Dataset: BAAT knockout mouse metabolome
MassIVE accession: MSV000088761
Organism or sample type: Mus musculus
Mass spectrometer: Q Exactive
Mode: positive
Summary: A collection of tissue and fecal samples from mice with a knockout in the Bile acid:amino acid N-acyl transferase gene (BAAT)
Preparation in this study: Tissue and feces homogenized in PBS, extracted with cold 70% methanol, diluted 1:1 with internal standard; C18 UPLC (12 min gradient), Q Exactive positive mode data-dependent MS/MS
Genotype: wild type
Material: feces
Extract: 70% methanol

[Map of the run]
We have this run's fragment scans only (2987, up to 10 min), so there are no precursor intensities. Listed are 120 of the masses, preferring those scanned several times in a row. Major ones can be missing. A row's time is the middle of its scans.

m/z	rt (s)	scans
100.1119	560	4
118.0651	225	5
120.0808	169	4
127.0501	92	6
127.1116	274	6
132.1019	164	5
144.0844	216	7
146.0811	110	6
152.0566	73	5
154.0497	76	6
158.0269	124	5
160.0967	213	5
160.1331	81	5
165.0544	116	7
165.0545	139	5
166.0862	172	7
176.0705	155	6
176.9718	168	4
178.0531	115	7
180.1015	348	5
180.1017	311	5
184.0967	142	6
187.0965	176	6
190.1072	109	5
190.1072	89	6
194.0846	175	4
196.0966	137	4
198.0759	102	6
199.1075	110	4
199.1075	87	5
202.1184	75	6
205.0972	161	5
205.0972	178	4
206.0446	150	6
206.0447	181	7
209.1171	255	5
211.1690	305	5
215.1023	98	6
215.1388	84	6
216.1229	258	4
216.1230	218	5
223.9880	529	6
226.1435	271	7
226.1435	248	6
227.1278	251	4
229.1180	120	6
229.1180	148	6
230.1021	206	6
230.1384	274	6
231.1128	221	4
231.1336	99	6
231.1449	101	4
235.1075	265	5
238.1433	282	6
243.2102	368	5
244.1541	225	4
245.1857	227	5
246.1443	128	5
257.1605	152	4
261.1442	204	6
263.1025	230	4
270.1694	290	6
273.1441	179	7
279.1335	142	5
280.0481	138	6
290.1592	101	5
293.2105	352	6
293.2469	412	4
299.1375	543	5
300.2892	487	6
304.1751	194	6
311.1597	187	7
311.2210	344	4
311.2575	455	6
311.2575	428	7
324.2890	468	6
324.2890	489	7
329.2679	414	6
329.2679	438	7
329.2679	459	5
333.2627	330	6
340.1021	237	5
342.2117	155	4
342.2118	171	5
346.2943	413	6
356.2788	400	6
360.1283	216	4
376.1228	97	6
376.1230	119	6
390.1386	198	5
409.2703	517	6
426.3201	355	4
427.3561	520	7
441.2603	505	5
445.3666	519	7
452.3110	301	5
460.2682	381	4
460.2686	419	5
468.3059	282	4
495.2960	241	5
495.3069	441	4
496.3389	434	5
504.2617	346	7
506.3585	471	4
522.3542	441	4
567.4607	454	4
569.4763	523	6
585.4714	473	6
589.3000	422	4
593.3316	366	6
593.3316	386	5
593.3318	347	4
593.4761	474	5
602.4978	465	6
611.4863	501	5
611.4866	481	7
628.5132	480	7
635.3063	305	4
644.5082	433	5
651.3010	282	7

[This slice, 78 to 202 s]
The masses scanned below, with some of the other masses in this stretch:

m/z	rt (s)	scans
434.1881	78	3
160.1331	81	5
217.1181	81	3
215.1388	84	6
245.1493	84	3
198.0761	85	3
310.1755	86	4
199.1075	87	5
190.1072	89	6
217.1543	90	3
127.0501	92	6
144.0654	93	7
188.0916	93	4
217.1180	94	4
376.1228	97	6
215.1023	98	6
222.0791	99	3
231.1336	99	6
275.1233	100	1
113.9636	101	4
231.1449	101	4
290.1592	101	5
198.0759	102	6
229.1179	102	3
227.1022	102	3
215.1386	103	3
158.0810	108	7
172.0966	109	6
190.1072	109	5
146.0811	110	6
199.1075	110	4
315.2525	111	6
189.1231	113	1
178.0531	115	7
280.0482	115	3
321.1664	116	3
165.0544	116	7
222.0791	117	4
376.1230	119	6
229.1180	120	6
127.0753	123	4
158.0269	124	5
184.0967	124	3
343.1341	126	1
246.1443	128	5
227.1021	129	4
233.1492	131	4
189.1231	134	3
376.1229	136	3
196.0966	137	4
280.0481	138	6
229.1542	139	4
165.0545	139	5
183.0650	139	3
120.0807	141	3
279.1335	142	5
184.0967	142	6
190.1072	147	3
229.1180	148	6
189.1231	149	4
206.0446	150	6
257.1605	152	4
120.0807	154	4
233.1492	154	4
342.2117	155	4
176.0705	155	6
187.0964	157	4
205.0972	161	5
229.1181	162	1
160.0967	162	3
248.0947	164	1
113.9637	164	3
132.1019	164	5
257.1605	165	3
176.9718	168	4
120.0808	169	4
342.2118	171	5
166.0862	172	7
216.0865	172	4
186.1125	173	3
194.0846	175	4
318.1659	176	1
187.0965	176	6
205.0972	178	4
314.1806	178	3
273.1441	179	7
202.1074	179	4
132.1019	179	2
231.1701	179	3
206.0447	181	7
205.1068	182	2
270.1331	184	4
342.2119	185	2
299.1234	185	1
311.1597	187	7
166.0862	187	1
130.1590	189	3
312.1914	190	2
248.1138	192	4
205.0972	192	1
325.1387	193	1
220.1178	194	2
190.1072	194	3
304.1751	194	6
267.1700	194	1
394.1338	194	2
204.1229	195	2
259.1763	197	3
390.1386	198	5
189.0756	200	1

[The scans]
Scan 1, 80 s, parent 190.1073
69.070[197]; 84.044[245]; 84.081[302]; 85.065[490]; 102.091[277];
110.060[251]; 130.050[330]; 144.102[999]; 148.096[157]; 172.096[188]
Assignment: Ion formula C8H16NO4+; adduct and structure open. Confidence 1.00. Class: Carboxylic acids and derivatives.
Assigned peaks: 172.096 C8H14NO3+ (H2O lost); 148.096 C6H14NO3+ (C2H2O lost); 144.102 C7H14NO2+ (CH2O2 lost); 130.050 C5H8NO3+ (C3H8O lost); 110.060 C6H8NO+; 102.091 C5H12NO+ (C3H4O3 lost); 85.065 C5H9O+ (C3H7NO3 lost); 84.081 C5H10N+ (C3H6O4 lost); 84.044 C4H6NO+ (C4H10O3 lost); 69.070 C5H9+ (C3H7NO4 lost)

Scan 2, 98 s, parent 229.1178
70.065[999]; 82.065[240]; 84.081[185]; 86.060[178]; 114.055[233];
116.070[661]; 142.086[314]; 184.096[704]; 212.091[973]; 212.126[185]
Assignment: Likely formula C10H16N2O4 ([M+H]+, ion C10H17N2O4+). Confidence 0.86. Class: Carboxylic acids and derivatives.
Assigned peaks: 212.091 C10H14NO4+ (NH3 lost); 184.096 C9H14NO3+ (CH3NO lost); 142.086 C7H12NO2+ (C3H5NO2 lost); 116.070 C5H10NO2+ (C5H7NO2 lost); 114.055 C5H8NO2+ (C5H9NO2 lost); 86.060 C4H8NO+ (C6H9NO3 lost); 84.081 C5H10N+ (C5H7NO4 lost); 82.065 C5H8N+ (C5H9NO4 lost); 70.065 C4H8N+ (C6H9NO4 lost)

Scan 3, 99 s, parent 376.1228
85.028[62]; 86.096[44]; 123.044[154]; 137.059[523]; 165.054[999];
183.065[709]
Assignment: Likely formula C15H18O10 ([M+NH4]+, ion C15H22NO10+). Confidence 0.97. Class: Organooxygen compounds.
Ranked candidates for C15H18O10 [M+NH4]+: O=C(O)CCc1cc(O)cc(OC2OC(C(=O)O)C(O)C(O)C2O)c1, p=8%; O=C(CCc1cc(O)cc(O)c1)OC1OC(C(=O)O)C(O)C(O)C1O (in silico), p=3%; not listed, p=89%
Assigned peaks: 183.065 C9H11O4+ (C6H11NO6 lost); 165.054 C9H9O3+; 137.059 C8H9O2+; 123.044 C7H7O2+; 85.028 C4H5O2+

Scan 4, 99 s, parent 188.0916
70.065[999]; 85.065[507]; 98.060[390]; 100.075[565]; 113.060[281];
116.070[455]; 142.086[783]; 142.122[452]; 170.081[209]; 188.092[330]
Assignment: Ion formula C8H14NO4+; adduct and structure open. Confidence 1.00. Class: Carboxylic acids and derivatives.
Assigned peaks: 188.092 precursor; 170.081 C8H12NO3+ (H2O lost); 142.086 C7H12NO2+ (CH2O2 lost); 116.070 C5H10NO2+ (C3H4O2 lost); 113.060 C6H9O2+ (C2H5NO2 lost); 100.075 C5H10NO+ (C3H4O3 lost); 98.060 C5H8NO+ (C3H6O3 lost); 85.065 C5H9O+ (C3H5NO3 lost); 70.065 C4H8N+ (C4H6O4 lost)

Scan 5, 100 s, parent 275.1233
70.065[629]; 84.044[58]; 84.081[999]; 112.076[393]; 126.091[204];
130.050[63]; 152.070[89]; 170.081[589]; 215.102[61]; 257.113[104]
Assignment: Likely formula C11H18N2O6 ([M+H]+, ion C11H19N2O6+). Confidence 0.98. Class: Carboxylic acids and derivatives.
Ranked candidates for C11H18N2O6 [M+H]+: CC(=O)NC(CCCNC(=O)CCC(=O)O)C(=O)O (in silico), p=7%; CC(=O)NCCCC(NC(=O)CCC(=O)O)C(=O)O (in silico), p=6%; not listed, p=87%
Assigned peaks: 257.113 C11H17N2O5+ (H2O lost); 215.102 C9H15N2O4+ (C2H4O2 lost); 170.081 C8H12NO3+ (C3H7NO3 lost); 152.070 C8H10NO2+ (C3H9NO4 lost); 130.050 C5H8NO3+ (C6H11NO3 lost); 126.091 C7H12NO+ (C4H7NO5 lost); 112.076 C6H10NO+ (C5H9NO5 lost); 84.081 C5H10N+ (C6H9NO6 lost); 84.044 C4H6NO+ (C7H13NO5 lost); 70.065 C4H8N+

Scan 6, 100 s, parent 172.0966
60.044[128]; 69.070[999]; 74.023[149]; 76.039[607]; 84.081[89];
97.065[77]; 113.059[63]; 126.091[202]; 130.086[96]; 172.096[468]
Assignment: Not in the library, but it fragments like 3,4,5,6-Tetrahydrohippuric acid (O=C(O)C=NC(=O)C1CCCCC1) offset by -12.0000 = -C. Formula C8H13NO3, [M+H]+. The scaffold is a hypothesis.
Assigned peaks: 172.096 precursor; 130.086 C6H12NO2+ (C2H2O lost); 126.091 C7H12NO+ (CH2O2 lost); 97.065 C6H9O+ (C2H5NO2 lost); 84.081 C5H10N+ (C3H4O3 lost); 76.039 C2H6NO2+ (C6H8O lost); 74.023 C2H4NO2+ (C6H10O lost); 69.070 C5H9+ (C3H5NO3 lost)

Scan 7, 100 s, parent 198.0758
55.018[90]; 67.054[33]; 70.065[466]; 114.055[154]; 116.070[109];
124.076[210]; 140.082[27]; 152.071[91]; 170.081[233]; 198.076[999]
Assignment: Ion formula C9H12NO4+; adduct and structure open. Confidence 1.00. Class: Carboxylic acids and derivatives.
Assigned peaks: 198.076 precursor; 170.081 C8H12NO3+ (CO lost); 152.071 C8H10NO2+ (CH2O2 lost); 124.076 C7H10NO+ (C2H2O3 lost); 116.070 C5H10NO2+ (C4H2O2 lost); 114.055 C5H8NO2+ (C4H4O2 lost); 70.065 C4H8N+ (C5H4O4 lost); 67.054 C5H7+ (C4H5NO4 lost); 55.018 C3H3O+ (C6H9NO3 lost)

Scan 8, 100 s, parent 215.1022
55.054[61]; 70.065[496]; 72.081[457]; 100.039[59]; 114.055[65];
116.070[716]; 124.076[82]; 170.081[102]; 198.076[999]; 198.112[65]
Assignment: Likely formula C9H14N2O4 ([M+H]+, ion C9H15N2O4+). Confidence 0.99.
Ranked candidates for C9H14N2O4 [M+H]+: NC(=O)CCC(=O)N1CCCC1C(=O)O (in silico), p=18%; not listed, p=82%
Assigned peaks: 198.076 C9H12NO4+ (NH3 lost); 170.081 C8H12NO3+ (CH3NO lost); 124.076 C7H10NO+ (C2H5NO3 lost); 116.070 C5H10NO2+ (C4H5NO2 lost); 114.055 C5H8NO2+ (C4H7NO2 lost); 100.039 C4H6NO2+ (C5H9NO2 lost); 72.081 C4H10N+ (C5H5NO4 lost); 70.065 C4H8N+ (C5H7NO4 lost); 55.054 C4H7+ (C5H8N2O4 lost)

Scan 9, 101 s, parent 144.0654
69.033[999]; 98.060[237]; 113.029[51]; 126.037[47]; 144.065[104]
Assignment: Ion formula C6H10NO3+; adduct and structure open. Confidence 1.00. Class: Carboxylic acids and derivatives.
Assigned peaks: 144.065 precursor; 98.060 C5H8NO+ (CH2O2 lost); 69.033 C4H5O+ (C2H5NO2 lost)

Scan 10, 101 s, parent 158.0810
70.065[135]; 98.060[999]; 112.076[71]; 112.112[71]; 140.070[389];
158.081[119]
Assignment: Level 3: related to the [M+H-2H2O]+ ion of pantothenic acid, CC(C)(CO)C(O)C(=O)NCCC(=O)O, with -C2H2 (-26.0157 Da). Ion formula C7H12NO3+. Treat the relationship as a lead only.
Assigned peaks: 158.081 precursor; 140.070 C7H10NO2+ (H2O lost); 112.076 C6H10NO+ (CH2O2 lost); 98.060 C5H8NO+ (C2H4O2 lost); 70.065 C4H8N+ (C3H4O3 lost)

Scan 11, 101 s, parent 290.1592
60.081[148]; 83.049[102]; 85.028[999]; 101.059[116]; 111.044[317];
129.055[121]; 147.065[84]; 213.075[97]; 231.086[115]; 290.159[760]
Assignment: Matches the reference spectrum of CAR 6:1;O2: C13H23NO6, ion [M+H]+. Compound class: acylcarnitine.
Assigned peaks: 290.159 precursor; 231.086 C10H15O6+ (C3H9N lost); 213.075 C10H13O5+; 129.055 C6H9O3+ (C7H15NO3 lost); 111.044 C6H7O2+ (C7H17NO4 lost); 101.059 C5H9O2+ (C8H15NO4 lost); 85.028 C4H5O2+; 83.049 C5H7O+; 60.081 C3H10N+

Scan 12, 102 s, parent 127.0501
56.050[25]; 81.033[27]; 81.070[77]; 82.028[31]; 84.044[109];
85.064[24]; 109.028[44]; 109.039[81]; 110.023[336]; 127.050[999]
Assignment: [M+H]+ of C5H6N2O2. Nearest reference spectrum Thymine, Cc1cnc(O)nc1O; the fit is partial, so an isomer is as likely. Compound class: Organoheterocyclic compounds / Diazines.
Assigned peaks: 127.050 precursor; 110.023 C5H4NO2+ (NH3 lost); 109.039 C5H5N2O+ (H2O lost); 84.044 C4H6NO+ (HNCO lost); 82.028 C4H4NO+ (CH3NO lost); 56.050 C3H6N+ (C2HNO2 lost)

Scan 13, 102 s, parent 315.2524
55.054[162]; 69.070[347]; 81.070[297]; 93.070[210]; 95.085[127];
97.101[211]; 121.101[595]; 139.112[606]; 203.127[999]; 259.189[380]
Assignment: [M+H]+ of Dibutyl sebacate (C18H34O4); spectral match. CCCCOC(=O)CCCCCCCCC(=O)OCCCC. Compound class: Fatty Acyls.
Assigned peaks: 259.189 C14H27O4+ from *OC(=O)CCCCCCCCC(=O)OCCCC; 203.127 C10H19O4+ (C8H16 lost); 139.112 C9H15O+ (C9H20O3 lost); 121.101 C9H13+; 97.101 C7H13+; 95.085 C7H11+; 93.070 C7H9+; 81.070 C6H9+; 69.070 C5H9+; 55.054 C4H7+

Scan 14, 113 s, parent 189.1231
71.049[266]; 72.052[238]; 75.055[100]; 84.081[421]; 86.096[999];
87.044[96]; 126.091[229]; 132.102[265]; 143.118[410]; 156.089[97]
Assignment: Tentatively Gly-Ile, CCC(C)C(NC(=O)CN)C(=O)O or a related isomer (C8H16N2O3, [M+H]+). Confidence 0.54.
Assigned peaks: 143.118 C7H15N2O+ (CH2O2 lost); 132.102 C6H14NO2+ (C2H3NO lost); 126.091 C7H12NO+ (CH5NO2 lost); 87.044 C4H7O2+ (C4H10N2O lost); 86.096 C5H12N+ (C3H5NO3 lost); 84.081 C5H10N+ (C3H7NO3 lost); 75.055 C2H7N2O+ (C6H10O2 lost); 71.049 C4H7O+ (C4H10N2O2 lost)

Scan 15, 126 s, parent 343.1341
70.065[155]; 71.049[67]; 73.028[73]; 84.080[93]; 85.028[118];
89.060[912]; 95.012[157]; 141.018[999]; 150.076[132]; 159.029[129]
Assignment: By mass alone: 141.018 C6H5O4+, 95.012 C5H3O2+, 89.060 C4H9O2+, 85.028 C4H5O2+, 84.080 C5H10N+, 73.028 C3H5O2+, 71.049 C4H7O+, 70.065 C4H8N+. Formula: undetermined. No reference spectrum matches.

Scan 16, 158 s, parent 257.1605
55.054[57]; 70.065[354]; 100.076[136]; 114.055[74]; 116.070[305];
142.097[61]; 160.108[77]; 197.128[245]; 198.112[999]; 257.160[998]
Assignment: Likely formula C11H20N4O3 ([M+H]+, ion C11H21N4O3+). Confidence 1.00. Class: Carboxylic acids and derivatives.
Ranked candidates for C11H20N4O3 [M+H]+: N=C(N)NCCCCC(=O)N1CCCC1C(=O)O (in silico), p=20%; not listed, p=80%
Assigned peaks: 257.160 precursor; 198.112 C10H16NO3+ (CH5N3 lost); 197.128 C10H17N2O2+ (CH4N2O lost); 160.108 C6H14N3O2+ (C5H7NO lost); 142.097 C6H12N3O+ (C5H9NO2 lost); 116.070 C5H10NO2+ (C6H11N3O lost); 114.055 C5H8NO2+ (C6H13N3O lost); 100.076 C5H10NO+ (C6H11N3O2 lost); 70.065 C4H8N+ (C7H13N3O3 lost); 55.054 C4H7+

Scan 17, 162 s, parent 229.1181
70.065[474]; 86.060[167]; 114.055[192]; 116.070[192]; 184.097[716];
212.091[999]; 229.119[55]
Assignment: Likely formula C10H16N2O4 ([M+H]+, ion C10H17N2O4+). Confidence 0.99. Class: Carboxylic acids and derivatives.
Ranked candidates for C10H16N2O4 [M+H]+: NC(=O)CCCC(=O)N1CCCC1C(=O)O (in silico), p=21%; not listed, p=79%
Assigned peaks: 229.119 precursor; 212.091 C10H14NO4+ (NH3 lost); 184.097 C9H14NO3+ (CH3NO lost); 116.070 C5H10NO2+ (C5H7NO2 lost); 114.055 C5H8NO2+ (C5H9NO2 lost); 86.060 C4H8NO+ (C6H9NO3 lost); 70.065 C4H8N+ (C6H9NO4 lost)

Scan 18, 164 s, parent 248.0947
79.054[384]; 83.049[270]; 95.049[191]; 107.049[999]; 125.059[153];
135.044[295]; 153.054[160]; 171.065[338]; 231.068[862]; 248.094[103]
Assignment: Ion formula C10H18NO4S+; adduct and structure open. Confidence 0.99.
Assigned peaks: 248.094 precursor; 231.068 C10H15O4S+ (NH3 lost); 171.065 C8H11O4+ (C2H7NS lost); 153.054 C8H9O3+; 135.044 C8H7O2+; 125.059 C7H9O2+ (C3H9NO2S lost); 107.049 C7H7O+; 95.049 C6H7O+ (C4H11NO3S lost); 83.049 C5H7O+ (C5H11NO3S lost); 79.054 C6H7+ (C4H11NO4S lost)

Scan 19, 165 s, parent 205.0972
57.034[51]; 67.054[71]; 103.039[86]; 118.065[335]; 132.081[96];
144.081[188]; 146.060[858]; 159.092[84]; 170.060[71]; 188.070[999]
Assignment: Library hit: Tryptophan; C11H12N2O2; [M+H]+; NC(Cc1c[nH]c2ccccc12)C(=O)O.
Assigned peaks: 188.070 C11H10NO2+ (NH3 lost); 170.060 C11H8NO+ (H2O + NH3 lost); 159.092 C10H11N2+ tryptophan immonium; 146.060 C9H8NO+ (C2H5NO lost); 144.081 C10H10N+ (CH3NO2 lost); 132.081 C9H10N+ from *Cc1c[nH]c2ccccc12; 118.065 C8H8N+ from *c1c[nH]c2ccccc12

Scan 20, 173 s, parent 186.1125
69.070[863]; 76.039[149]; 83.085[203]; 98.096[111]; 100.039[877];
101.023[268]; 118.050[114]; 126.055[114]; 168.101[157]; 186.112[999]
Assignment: Ion formula C9H16NO3+; adduct and structure open. Confidence 0.99.
Assigned peaks: 186.112 precursor; 168.101 C9H14NO2+ (H2O lost); 126.055 C6H8NO2+ (C3H8O lost); 118.050 C4H8NO3+ (C5H8 lost); 101.023 C4H5O3+ (C5H11N lost); 100.039 C4H6NO2+ (C5H10O lost); 98.096 C6H12N+ (C3H4O3 lost); 83.085 C6H11+ (C3H5NO3 lost); 76.039 C2H6NO2+ (C7H10O lost); 69.070 C5H9+ (C4H7NO3 lost)

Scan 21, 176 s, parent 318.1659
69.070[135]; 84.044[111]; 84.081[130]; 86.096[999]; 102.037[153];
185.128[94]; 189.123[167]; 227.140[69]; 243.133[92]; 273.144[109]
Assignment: Likely formula C13H23N3O6 ([M+H]+, ion C13H24N3O6+). Confidence 0.93. Class: Carboxylic acids and derivatives.
Ranked candidates for C13H23N3O6 [M+H]+: gamma-Glu-Leu-Gly, CC(C)CC(NC(=O)CCC(N)C(=O)O)C(=O)NCC(=O)O, p=15%; CCC(C)C(NC(=O)CCC(N)C(=O)O)C(=O)NCC(=O)O (in silico), p=10%; not listed, p=75%
Assigned peaks: 273.144 C12H21N2O5+ (CH3NO lost); 243.133 C11H19N2O4+ (C2H5NO2 lost); 227.140 C11H19N2O3+ (C2H5NO3 lost); 189.123 C8H17N2O3+ (C5H7NO3 lost); 185.128 C9H17N2O2+ (C4H7NO4 lost); 86.096 C5H12N+; 84.081 C5H10N+; 84.044 C4H6NO+; 69.070 C5H9+

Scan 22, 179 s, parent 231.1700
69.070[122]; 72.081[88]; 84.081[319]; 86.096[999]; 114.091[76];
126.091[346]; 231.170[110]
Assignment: Likely formula C11H22N2O3 ([M+H]+, ion C11H23N2O3+). Confidence 0.99. Class: Carboxylic acids and derivatives.
Ranked candidates for C11H22N2O3 [M+H]+: H-Ile-Val-OH, CCC(C)C(N)C(=O)NC(C(=O)O)C(C)C, p=9%; 2-(6-aminohexanoylamino)-3-methylbutanoic acid, CC(C)C(NC(=O)CCCCCN)C(=O)O, p=7%; Leucylvaline, CC(C)CC(N)C(=O)NC(C(=O)O)C(C)C, p=5%; not listed, p=79%
Assigned peaks: 231.170 precursor; 126.091 C7H12NO+ (C4H11NO2 lost); 114.091 C6H12NO+ (C5H11NO2 lost); 86.096 C5H12N+ (C6H11NO3 lost); 84.081 C5H10N+ (C6H13NO3 lost); 72.081 C4H10N+ (C7H13NO3 lost); 69.070 C5H9+ (C6H14N2O3 lost)

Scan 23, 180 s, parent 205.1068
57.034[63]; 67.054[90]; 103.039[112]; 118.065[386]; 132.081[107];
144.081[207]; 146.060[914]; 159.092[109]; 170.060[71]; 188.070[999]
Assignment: Tentative composition C9H17O5+. Another ion of the same compound would help confirm this. Some main peaks are unassigned, so the spectrum may be mixed.

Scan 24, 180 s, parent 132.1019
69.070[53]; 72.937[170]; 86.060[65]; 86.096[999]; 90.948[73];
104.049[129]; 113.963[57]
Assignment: Likely formula C6H13NO2 ([M+H]+, ion C6H14NO2+). Confidence 0.96. Class: Carboxylic acids and derivatives.
Ranked candidates for C6H13NO2 [M+H]+: Leucine, CC(C)CC(N)C(=O)O, p=32%; Isoleucine, CCC(C)C(N)C(=O)O, p=14%; not listed, p=54%
Assigned peaks: 86.096 C5H12N+ (CH2O2 lost); 86.060 C4H8NO+ (C2H6O lost); 69.070 C5H9+ (CH5NO2 lost)

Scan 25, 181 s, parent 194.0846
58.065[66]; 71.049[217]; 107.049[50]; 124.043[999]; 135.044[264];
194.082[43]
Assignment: Tentative formulas, best first: C7H16NO3S+ 0.69. Top candidate: [M+H]+ of C7H15NO3S. Assuming C7H16NO3S+: assigned ions: 124.043 C3H10NO2S+, 107.049 C7H7O+, 71.049 C4H7O+, 58.065 C3H8N+. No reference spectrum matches.

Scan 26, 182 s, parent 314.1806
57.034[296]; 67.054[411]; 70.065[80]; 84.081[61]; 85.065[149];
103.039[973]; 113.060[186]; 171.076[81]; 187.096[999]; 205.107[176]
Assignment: Tentative composition C12H28NO8+. Another ion of the same compound would help confirm this. Confidence 0.64.
Assigned peaks: 205.107 C9H17O5+; 187.096 C9H15O4+; 113.060 C6H9O2+; 103.039 C4H7O3+; 85.065 C5H9O+; 84.081 C5H10N+; 70.065 C4H8N+; 67.054 C5H7+; 57.034 C3H5O+

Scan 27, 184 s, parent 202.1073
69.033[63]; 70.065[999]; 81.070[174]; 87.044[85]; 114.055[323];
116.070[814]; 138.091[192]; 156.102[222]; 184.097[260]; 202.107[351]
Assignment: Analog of 3-hydroxypentanoyl proline (CCC(O)CC(=O)N1CCCC1C(=O)O); mass difference -14.0157, -CH2. Likely C9H15NO4, observed as [M+H]+. Likely change: one CH2 fewer (demethylated form or lower homolog). The scaffold is a hypothesis.
Assigned peaks: 202.107 precursor; 184.097 C9H14NO3+ (H2O lost); 156.102 C8H14NO2+ (CH2O2 lost); 138.091 C8H12NO+ (CH2O2 + H2O lost); 116.070 C5H10NO2+ (C4H6O2 lost); 114.055 C5H8NO2+ (C4H8O2 lost); 87.044 C4H7O2+ (C5H9NO2 lost); 70.065 C4H8N+ (C5H8O4 lost); 69.033 C4H5O+ (C5H11NO3 lost)

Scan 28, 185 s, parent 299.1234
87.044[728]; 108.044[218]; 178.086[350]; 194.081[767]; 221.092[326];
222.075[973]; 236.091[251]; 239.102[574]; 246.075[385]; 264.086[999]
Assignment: Ion formula C13H19N2O6+; adduct and structure open. Confidence 0.94.
Assigned peaks: 264.086 C13H14NO5+ (H2O + NH3 lost); 246.075 C13H12NO4+ (2 H2O + NH3 lost); 239.102 C11H15N2O4+ (C2H4O2 lost); 236.091 C12H14NO4+ (CH5NO2 lost); 222.075 C11H12NO4+ (C2H7NO2 lost); 221.092 C11H13N2O3+ (C2H6O3 lost); 194.081 C10H12NO3+ (C3H7NO3 lost); 178.086 C10H12NO2+ (C3H7NO4 lost); 108.044 C6H6NO+ (C7H13NO5 lost); 87.044 C4H7O2+

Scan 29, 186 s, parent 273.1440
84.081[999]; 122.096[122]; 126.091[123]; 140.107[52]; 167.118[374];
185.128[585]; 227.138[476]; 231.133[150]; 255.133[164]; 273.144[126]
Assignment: Ion formula C12H21N2O5+; adduct and structure open. Confidence 1.00. Class: Carboxylic acids and derivatives.
Assigned peaks: 273.144 precursor; 255.133 C12H19N2O4+ (H2O lost); 231.133 C10H19N2O4+ (C2H2O lost); 227.138 C11H19N2O3+ (CH2O2 lost); 185.128 C9H17N2O2+ (C3H4O3 lost); 167.118 C9H15N2O+ (C3H6O4 lost); 140.107 C8H14NO+ (C4H7NO4 lost); 126.091 C7H12NO+ (C5H9NO4 lost); 122.096 C8H12N+ (C4H9NO5 lost); 84.081 C5H10N+ (C7H11NO5 lost)

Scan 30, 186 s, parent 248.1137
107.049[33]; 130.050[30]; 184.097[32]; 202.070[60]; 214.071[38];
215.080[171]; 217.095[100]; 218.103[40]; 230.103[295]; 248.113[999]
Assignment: Likely formula C11H13N5O2 ([M+H]+, ion C11H14N5O2+). Confidence 0.73.
Ranked candidates for C11H13N5O2 [M+H]+: CC(CO)c1cn2c3nc[nH]c3c(=O)n(C)c2n1 (in silico), p=17%; not listed, p=83%
Assigned peaks: 248.113 precursor; 230.103 C11H12N5O+ (H2O lost); 218.103 C10H12N5O+ (CH2O lost); 217.095 C10H11N5O+•; 215.080 C10H9N5O+•; 214.071 C10H8N5O+; 107.049 C7H7O+ (C4H7N5O lost)

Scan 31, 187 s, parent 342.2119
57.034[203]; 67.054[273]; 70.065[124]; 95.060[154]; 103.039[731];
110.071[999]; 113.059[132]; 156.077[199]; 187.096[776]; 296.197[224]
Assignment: By mass alone: 156.077 C6H10N3O2+, 113.059 C6H9O2+, 110.071 C5H8N3+, 103.039 C4H7O3+, 95.060 C5H7N2+, 70.065 C4H8N+, 67.054 C5H7+, 57.034 C3H5O+. Formula: undetermined. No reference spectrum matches.

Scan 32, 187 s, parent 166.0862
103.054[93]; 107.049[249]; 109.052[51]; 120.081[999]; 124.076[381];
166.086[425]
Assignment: C9H11NO2, [M+H]+: Phenylalanine or an isomer (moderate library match). NC(Cc1ccccc1)C(=O)O. Compound class: Carboxylic acids and derivatives.
Assigned peaks: 166.086 precursor; 120.081 C8H10N+ (CH2O2 lost); 107.049 C7H7O+ (C2H5NO lost); 103.054 C8H7+ (CH5NO2 lost)

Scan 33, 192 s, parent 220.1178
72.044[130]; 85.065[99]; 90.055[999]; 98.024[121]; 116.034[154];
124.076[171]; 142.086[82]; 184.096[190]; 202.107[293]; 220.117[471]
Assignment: [M+H]+, C9H17NO5, CC(C)(CO)C(O)C(=O)NCCC(=O)O, pantothenic acid [level 2]. Class: Organooxygen compounds.
Assigned peaks: 220.117 precursor; 202.107 C9H16NO4+ (H2O lost); 184.096 C9H14NO3+ (2 H2O lost); 142.086 C7H12NO2+ (C2H6O3 lost); 124.076 C7H10NO+; 116.034 C4H6NO3+ from *C(=O)NCCC(=O)O; 98.024 C4H4NO2+; 90.055 C3H8NO2+ (C6H10O3 lost); 85.065 C5H9O+ (C4H9NO4 lost); 72.044 C3H6NO+ (C6H12O4 lost)

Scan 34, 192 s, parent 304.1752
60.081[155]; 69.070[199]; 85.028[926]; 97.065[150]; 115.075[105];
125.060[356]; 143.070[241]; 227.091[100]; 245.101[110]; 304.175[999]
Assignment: acylcarnitine; CAR 7:1;O2; C14H25NO6; [M+H]+.
Assigned peaks: 304.175 precursor; 245.101 C11H17O6+ (C3H9N lost); 227.091 C11H15O5+; 143.070 C7H11O3+ (C7H15NO3 lost); 125.060 C7H9O2+ (C7H17NO4 lost); 115.075 C6H11O2+ (C8H15NO4 lost); 97.065 C6H9O+; 85.028 C4H5O2+; 69.070 C5H9+; 60.081 C3H10N+

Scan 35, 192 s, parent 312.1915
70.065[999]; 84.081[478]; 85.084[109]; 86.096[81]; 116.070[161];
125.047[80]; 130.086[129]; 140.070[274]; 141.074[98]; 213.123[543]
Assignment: Likely formula C15H25N3O4 ([M+H]+, ion C15H26N3O4+). Confidence 0.94.
Ranked candidates for C15H25N3O4 [M+H]+: NCCCCC(=O)N1CCCC1C(=O)N1CCCC1C(=O)O (in silico), p=16%; Val-pro-pro, CC(C)C(N)C(=O)N1CCCC1C(=O)N1CCCC1C(=O)O, p=8%; not listed, p=76%
Assigned peaks: 213.123 C10H17N2O3+ (C5H9NO lost); 140.070 C7H10NO2+ (C8H16N2O2 lost); 130.086 C6H12NO2+ (C9H14N2O2 lost); 116.070 C5H10NO2+ (C10H16N2O2 lost); 86.096 C5H12N+; 84.081 C5H10N+; 70.065 C4H8N+

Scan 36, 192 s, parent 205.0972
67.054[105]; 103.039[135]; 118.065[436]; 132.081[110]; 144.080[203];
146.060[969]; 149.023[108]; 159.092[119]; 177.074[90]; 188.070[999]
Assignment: [M+H]+ of C11H12N2O2. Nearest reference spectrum Tryptophan, OC(=O)C(N)Cc1c[nH]c2ccccc12; the fit is partial, so an isomer is as likely. Belongs to Organoheterocyclic compounds > Indoles and derivatives.
Assigned peaks: 188.070 C11H10NO2+ (NH3 lost); 159.092 C10H11N2+ (CH2O2 lost); 146.060 C9H8NO+ (C2H5NO lost); 144.080 C10H10N+ (CH3NO2 lost); 132.081 C9H10N+ (C2H3NO2 lost); 118.065 C8H8N+ (C3H5NO2 lost)

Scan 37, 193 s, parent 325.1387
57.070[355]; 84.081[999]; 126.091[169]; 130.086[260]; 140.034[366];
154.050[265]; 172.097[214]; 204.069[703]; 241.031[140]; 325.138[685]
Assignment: Level 4: C15H20N2O6 | [M+H]+.
Assigned peaks: 325.138 precursor; 204.069 C14H8N2+•; 172.097 C8H14NO3+ (C7H7NO3 lost); 154.050 C7H8NO3+ (C8H13NO3 lost); 140.034 C6H6NO3+ (C9H15NO3 lost); 130.086 C6H12NO2+ (C9H9NO4 lost); 126.091 C7H12NO+ (C8H9NO5 lost); 84.081 C5H10N+; 57.070 C4H9+

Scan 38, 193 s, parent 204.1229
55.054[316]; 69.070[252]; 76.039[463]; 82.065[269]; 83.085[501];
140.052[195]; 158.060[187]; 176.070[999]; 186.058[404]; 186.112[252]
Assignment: Ion formula C9H18NO4+; adduct and structure open. Confidence 1.00. Class: Carboxylic acids and derivatives.
Assigned peaks: 186.112 C9H16NO3+ (H2O lost); 83.085 C6H11+ (C3H7NO4 lost); 82.065 C5H8N+ (C4H10O4 lost); 76.039 C2H6NO2+ (C7H12O2 lost); 69.070 C5H9+ (C4H9NO4 lost); 55.054 C4H7+ (C5H11NO4 lost)

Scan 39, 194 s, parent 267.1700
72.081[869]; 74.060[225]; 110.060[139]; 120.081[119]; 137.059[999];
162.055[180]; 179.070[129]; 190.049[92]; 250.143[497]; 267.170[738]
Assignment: Ion formula C14H23N2O3+; adduct and structure open. Confidence 1.00. Class: Phenols.
Assigned peaks: 267.170 precursor; 250.143 C14H20NO3+ (NH3 lost); 179.070 C10H11O3+ (C4H12N2 lost); 137.059 C8H9O2+ (C6H14N2O lost); 120.081 C8H10N+ (C6H13NO3 lost); 110.060 C6H8NO+ (C8H15NO2 lost); 74.060 C3H8NO+ (C11H15NO2 lost); 72.081 C4H10N+ (C10H13NO3 lost)

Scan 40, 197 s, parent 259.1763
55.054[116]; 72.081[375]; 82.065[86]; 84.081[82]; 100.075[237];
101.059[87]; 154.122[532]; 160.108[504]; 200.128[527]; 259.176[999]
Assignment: Likely formula C11H22N4O3 ([M+H]+, ion C11H23N4O3+). Confidence 0.98.
Ranked candidates for C11H22N4O3 [M+H]+: CC(C)C(NC(=O)CCCCNC(=N)N)C(=O)O (in silico), p=18%; 5-[5-(diaminomethylideneamino)pentanoylamino]pentanoic acid, NC(N)=NCCCCC(=O)NCCCCC(=O)O, p=4%; not listed, p=78%
Assigned peaks: 259.176 precursor; 200.128 C10H18NO3+ (CH5N3 lost); 160.108 C6H14N3O2+ (C5H9NO lost); 154.122 C9H16NO+ (C2H7N3O2 lost); 101.059 C5H9O2+ (C6H14N4O lost); 100.075 C5H10NO+ (C6H13N3O2 lost); 84.081 C5H10N+ (C6H13N3O3 lost); 82.065 C5H8N+ (C6H15N3O3 lost); 72.081 C4H10N+ (C7H13N3O3 lost); 55.054 C4H7+

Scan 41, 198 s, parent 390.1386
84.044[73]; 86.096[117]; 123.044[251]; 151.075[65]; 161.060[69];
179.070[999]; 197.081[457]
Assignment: Ion formula C16H24NO10+; adduct and structure open. Confidence 1.00. Class: Organooxygen compounds.
Assigned peaks: 197.081 C10H13O4+ (C6H11NO6 lost); 179.070 C10H11O3+; 161.060 C10H9O2+; 151.075 C9H11O2+; 123.044 C7H7O2+

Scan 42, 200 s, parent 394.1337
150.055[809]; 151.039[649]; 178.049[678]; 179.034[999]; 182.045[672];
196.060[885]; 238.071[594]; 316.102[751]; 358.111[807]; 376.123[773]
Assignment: Ion formula C15H24NO11+; adduct and structure open. Confidence 1.00.
Assigned peaks: 376.123 C15H22NO10+ (H2O lost); 358.111 C15H20NO9+ (2 H2O lost); 316.102 C13H18NO8+ (C2H6O3 lost); 196.060 C9H10NO4+ (C6H14O7 lost); 182.045 C8H8NO4+; 179.034 C9H7O4+; 178.049 C9H8NO3+; 151.039 C8H7O3+; 150.055 C8H8NO2+

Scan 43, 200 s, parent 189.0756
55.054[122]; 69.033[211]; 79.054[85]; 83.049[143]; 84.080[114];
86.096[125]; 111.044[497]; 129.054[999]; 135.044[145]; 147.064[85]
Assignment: Neutral losses: 3 H2O to 135.044, C2H4O2 to 129.054. By mass alone: 129.054 C6H9O3+, 111.044 C6H7O2+, 84.080 C5H10N+, 83.049 C5H7O+, 79.054 C6H7+, 69.033 C4H5O+, 55.054 C4H7+. Formula: undetermined. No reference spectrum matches.

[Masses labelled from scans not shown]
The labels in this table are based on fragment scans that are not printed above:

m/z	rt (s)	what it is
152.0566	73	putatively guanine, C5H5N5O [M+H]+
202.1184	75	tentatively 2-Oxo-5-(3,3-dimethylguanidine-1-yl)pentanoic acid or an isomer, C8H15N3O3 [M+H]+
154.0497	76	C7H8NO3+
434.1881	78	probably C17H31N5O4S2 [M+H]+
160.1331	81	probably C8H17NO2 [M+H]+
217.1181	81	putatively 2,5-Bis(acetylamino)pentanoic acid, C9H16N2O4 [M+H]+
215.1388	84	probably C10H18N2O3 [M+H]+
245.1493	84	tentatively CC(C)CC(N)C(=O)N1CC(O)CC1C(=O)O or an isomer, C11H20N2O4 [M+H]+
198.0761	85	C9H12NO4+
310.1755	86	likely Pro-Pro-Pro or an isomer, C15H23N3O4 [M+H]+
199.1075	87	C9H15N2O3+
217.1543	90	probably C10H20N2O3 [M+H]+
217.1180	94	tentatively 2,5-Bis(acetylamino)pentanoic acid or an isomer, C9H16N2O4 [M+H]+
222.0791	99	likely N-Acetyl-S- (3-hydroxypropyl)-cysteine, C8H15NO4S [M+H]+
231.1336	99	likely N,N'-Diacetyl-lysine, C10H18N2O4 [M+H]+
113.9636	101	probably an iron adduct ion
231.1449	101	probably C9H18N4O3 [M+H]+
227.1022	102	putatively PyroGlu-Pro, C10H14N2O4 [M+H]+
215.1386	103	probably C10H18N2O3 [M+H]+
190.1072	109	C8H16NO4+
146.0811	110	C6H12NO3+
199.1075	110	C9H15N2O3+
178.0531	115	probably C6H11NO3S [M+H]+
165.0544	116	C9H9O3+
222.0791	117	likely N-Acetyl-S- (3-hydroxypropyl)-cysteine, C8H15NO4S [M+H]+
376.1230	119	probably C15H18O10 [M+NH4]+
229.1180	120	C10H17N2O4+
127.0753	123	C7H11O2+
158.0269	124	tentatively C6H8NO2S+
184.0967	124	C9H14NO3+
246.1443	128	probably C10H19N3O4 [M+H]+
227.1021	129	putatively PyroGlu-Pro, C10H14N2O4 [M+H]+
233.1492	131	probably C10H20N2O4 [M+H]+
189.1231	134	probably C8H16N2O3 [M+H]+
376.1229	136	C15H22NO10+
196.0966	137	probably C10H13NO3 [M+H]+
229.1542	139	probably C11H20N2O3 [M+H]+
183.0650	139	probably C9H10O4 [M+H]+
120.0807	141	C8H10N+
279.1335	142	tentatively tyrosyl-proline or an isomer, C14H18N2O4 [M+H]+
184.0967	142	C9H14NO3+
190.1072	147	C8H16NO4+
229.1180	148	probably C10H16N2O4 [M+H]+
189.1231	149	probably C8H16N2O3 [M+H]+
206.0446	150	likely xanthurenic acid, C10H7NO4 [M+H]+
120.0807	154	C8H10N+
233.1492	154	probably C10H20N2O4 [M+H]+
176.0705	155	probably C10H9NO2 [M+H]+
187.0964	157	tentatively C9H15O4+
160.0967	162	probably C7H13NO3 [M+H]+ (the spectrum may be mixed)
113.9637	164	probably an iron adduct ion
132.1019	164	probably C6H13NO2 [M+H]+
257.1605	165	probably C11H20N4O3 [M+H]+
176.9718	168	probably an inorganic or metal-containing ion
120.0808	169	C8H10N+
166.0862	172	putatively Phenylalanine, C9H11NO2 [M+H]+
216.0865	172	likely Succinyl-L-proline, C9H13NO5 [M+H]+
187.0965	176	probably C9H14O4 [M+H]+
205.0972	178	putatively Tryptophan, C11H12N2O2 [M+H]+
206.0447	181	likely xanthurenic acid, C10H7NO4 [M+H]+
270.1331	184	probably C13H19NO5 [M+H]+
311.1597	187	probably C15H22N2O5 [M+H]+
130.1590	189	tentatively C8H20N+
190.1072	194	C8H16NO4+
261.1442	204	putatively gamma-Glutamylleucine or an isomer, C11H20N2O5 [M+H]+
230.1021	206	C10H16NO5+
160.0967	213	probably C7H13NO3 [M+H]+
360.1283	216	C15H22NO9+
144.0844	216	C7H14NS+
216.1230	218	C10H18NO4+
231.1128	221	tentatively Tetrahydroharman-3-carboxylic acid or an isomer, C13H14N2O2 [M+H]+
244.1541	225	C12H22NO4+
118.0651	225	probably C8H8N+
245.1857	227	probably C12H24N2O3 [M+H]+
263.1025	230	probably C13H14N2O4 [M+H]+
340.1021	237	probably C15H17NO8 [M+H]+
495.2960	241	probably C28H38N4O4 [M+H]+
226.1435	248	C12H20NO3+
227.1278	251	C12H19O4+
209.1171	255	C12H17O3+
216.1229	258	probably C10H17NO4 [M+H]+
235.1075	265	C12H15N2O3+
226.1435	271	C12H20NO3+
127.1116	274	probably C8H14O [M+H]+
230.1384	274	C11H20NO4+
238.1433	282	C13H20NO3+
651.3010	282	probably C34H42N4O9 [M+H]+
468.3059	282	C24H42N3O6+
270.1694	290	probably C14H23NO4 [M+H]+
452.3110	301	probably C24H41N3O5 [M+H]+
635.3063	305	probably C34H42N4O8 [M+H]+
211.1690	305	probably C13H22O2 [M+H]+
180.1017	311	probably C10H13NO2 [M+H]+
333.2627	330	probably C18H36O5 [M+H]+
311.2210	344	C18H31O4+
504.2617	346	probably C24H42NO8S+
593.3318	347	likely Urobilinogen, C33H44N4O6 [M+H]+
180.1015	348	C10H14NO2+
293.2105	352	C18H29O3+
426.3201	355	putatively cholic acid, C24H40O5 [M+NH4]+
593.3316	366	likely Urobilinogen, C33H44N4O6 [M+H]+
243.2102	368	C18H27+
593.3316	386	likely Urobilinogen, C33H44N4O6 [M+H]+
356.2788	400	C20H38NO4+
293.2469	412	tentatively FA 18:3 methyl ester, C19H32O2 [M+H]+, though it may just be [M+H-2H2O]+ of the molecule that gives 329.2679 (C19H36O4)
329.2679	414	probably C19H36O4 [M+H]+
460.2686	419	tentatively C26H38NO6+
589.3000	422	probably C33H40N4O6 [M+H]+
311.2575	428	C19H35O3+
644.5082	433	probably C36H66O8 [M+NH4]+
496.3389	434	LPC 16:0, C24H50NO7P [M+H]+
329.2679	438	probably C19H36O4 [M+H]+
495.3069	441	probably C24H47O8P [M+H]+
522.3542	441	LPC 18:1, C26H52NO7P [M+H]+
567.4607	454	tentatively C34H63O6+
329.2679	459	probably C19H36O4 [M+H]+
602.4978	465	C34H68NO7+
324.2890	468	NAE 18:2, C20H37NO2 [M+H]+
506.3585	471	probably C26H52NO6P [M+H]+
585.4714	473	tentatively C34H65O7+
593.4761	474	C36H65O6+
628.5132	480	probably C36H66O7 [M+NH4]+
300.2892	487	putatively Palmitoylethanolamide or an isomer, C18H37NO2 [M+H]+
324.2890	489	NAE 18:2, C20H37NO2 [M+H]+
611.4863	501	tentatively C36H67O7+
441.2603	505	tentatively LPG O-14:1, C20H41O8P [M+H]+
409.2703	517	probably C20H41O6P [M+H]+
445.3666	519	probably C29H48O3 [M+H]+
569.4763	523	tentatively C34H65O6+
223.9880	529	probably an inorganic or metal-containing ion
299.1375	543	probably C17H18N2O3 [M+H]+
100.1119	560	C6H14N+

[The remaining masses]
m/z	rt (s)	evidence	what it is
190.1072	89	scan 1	C8H16NO4+
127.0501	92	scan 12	tentatively Thymine or an isomer, C5H6N2O2 [M+H]+
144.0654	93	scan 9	C6H10NO3+
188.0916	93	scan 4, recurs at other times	C8H14NO4+ (perhaps background, or a peak's tail)
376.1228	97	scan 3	probably C15H18O10 [M+NH4]+
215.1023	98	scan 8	probably C9H14N2O4 [M+H]+
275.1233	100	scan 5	probably C11H18N2O6 [M+H]+
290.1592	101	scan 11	putatively CAR 6:1;O2, C13H23NO6 [M+H]+
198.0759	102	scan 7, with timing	probably [M+H-NH3]+ of the molecule that gives 215.1023 (C9H14N2O4)
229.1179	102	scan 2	probably C10H16N2O4 [M+H]+
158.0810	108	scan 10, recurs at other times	C7H12NO3+ (perhaps background, or a peak's tail)
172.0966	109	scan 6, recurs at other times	probably C8H13NO3 [M+H]+ (perhaps background, or a peak's tail)
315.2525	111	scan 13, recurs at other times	putatively Dibutyl sebacate, C18H34O4 [M+H]+, usually a lab contaminant (perhaps background, or a peak's tail)
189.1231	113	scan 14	tentatively Gly-Ile or an isomer, C8H16N2O3 [M+H]+
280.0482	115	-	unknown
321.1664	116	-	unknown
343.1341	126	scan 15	unknown
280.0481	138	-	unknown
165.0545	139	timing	probably [M+H-H2O]+ of the molecule that gives 183.0650 (C9H10O4)
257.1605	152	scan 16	probably C11H20N4O3 [M+H]+
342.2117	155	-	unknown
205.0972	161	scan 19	putatively Tryptophan, C11H12N2O2 [M+H]+
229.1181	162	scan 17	probably C10H16N2O4 [M+H]+
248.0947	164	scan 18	C10H18NO4S+
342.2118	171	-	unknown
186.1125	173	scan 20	C9H16NO3+
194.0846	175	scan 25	unknown
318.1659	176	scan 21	probably C13H23N3O6 [M+H]+
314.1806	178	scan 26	tentatively C12H28NO8+
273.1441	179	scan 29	C12H21N2O5+
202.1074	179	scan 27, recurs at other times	probably C9H15NO4 [M+H]+ (perhaps background, or a peak's tail)
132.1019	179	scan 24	probably C6H13NO2 [M+H]+
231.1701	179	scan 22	probably C11H22N2O3 [M+H]+
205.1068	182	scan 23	tentatively C9H17O5+ (the spectrum may be mixed)
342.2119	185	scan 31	unknown
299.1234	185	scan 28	C13H19N2O6+
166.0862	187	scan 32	tentatively Phenylalanine or an isomer, C9H11NO2 [M+H]+
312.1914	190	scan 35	probably C15H25N3O4 [M+H]+
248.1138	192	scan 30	probably C11H13N5O2 [M+H]+
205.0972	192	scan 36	tentatively Tryptophan or an isomer, C11H12N2O2 [M+H]+
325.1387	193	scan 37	probably C15H20N2O6 [M+H]+
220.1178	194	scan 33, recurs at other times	putatively pantothenic acid, C9H17NO5 [M+H]+ (perhaps background, or a peak's tail)
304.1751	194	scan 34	CAR 7:1;O2, C14H25NO6 [M+H]+
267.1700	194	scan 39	C14H23N2O3+
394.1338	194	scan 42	C15H24NO11+
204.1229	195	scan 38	C9H18NO4+
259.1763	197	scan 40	probably C11H22N4O3 [M+H]+
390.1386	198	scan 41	C16H24NO10+
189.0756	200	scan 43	unknown
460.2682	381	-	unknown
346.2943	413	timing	probably [M+NH4]+ of the molecule that gives 329.2679 (C19H36O4)
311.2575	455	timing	probably [M+H-H2O]+ of the molecule that gives 329.2679 (C19H36O4)
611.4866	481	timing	probably [M+H]+ of the molecule that gives 628.5132 (C36H66O7)
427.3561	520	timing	probably [M+H-H2O]+ of the molecule that gives 445.3666 (C29H48O3)

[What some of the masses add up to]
- At 98 s, 2 masses probably come from one molecule, C9H14N2O4: 215.1023 [M+H]+ and 198.0759 [M+H-NH3]+.
- At 139 s, 2 masses probably come from one molecule, C9H10O4: 183.0650 [M+H]+ and 165.0545 [M+H-H2O]+.
- At 414 s, 2 masses probably come from one molecule, C19H36O4: 329.2679 [M+H]+ and 346.2943 [M+NH4]+.
- At 459 s, 2 masses probably come from one molecule, C19H36O4: 329.2679 [M+H]+ and 311.2575 [M+H-H2O]+.
- At 480 s, 2 masses probably come from one molecule, C36H66O7: 628.5132 [M+NH4]+ and 611.4866 [M+H]+.
- At 519 s, 2 masses probably come from one molecule, C29H48O3: 445.3666 [M+H]+ and 427.3561 [M+H-H2O]+.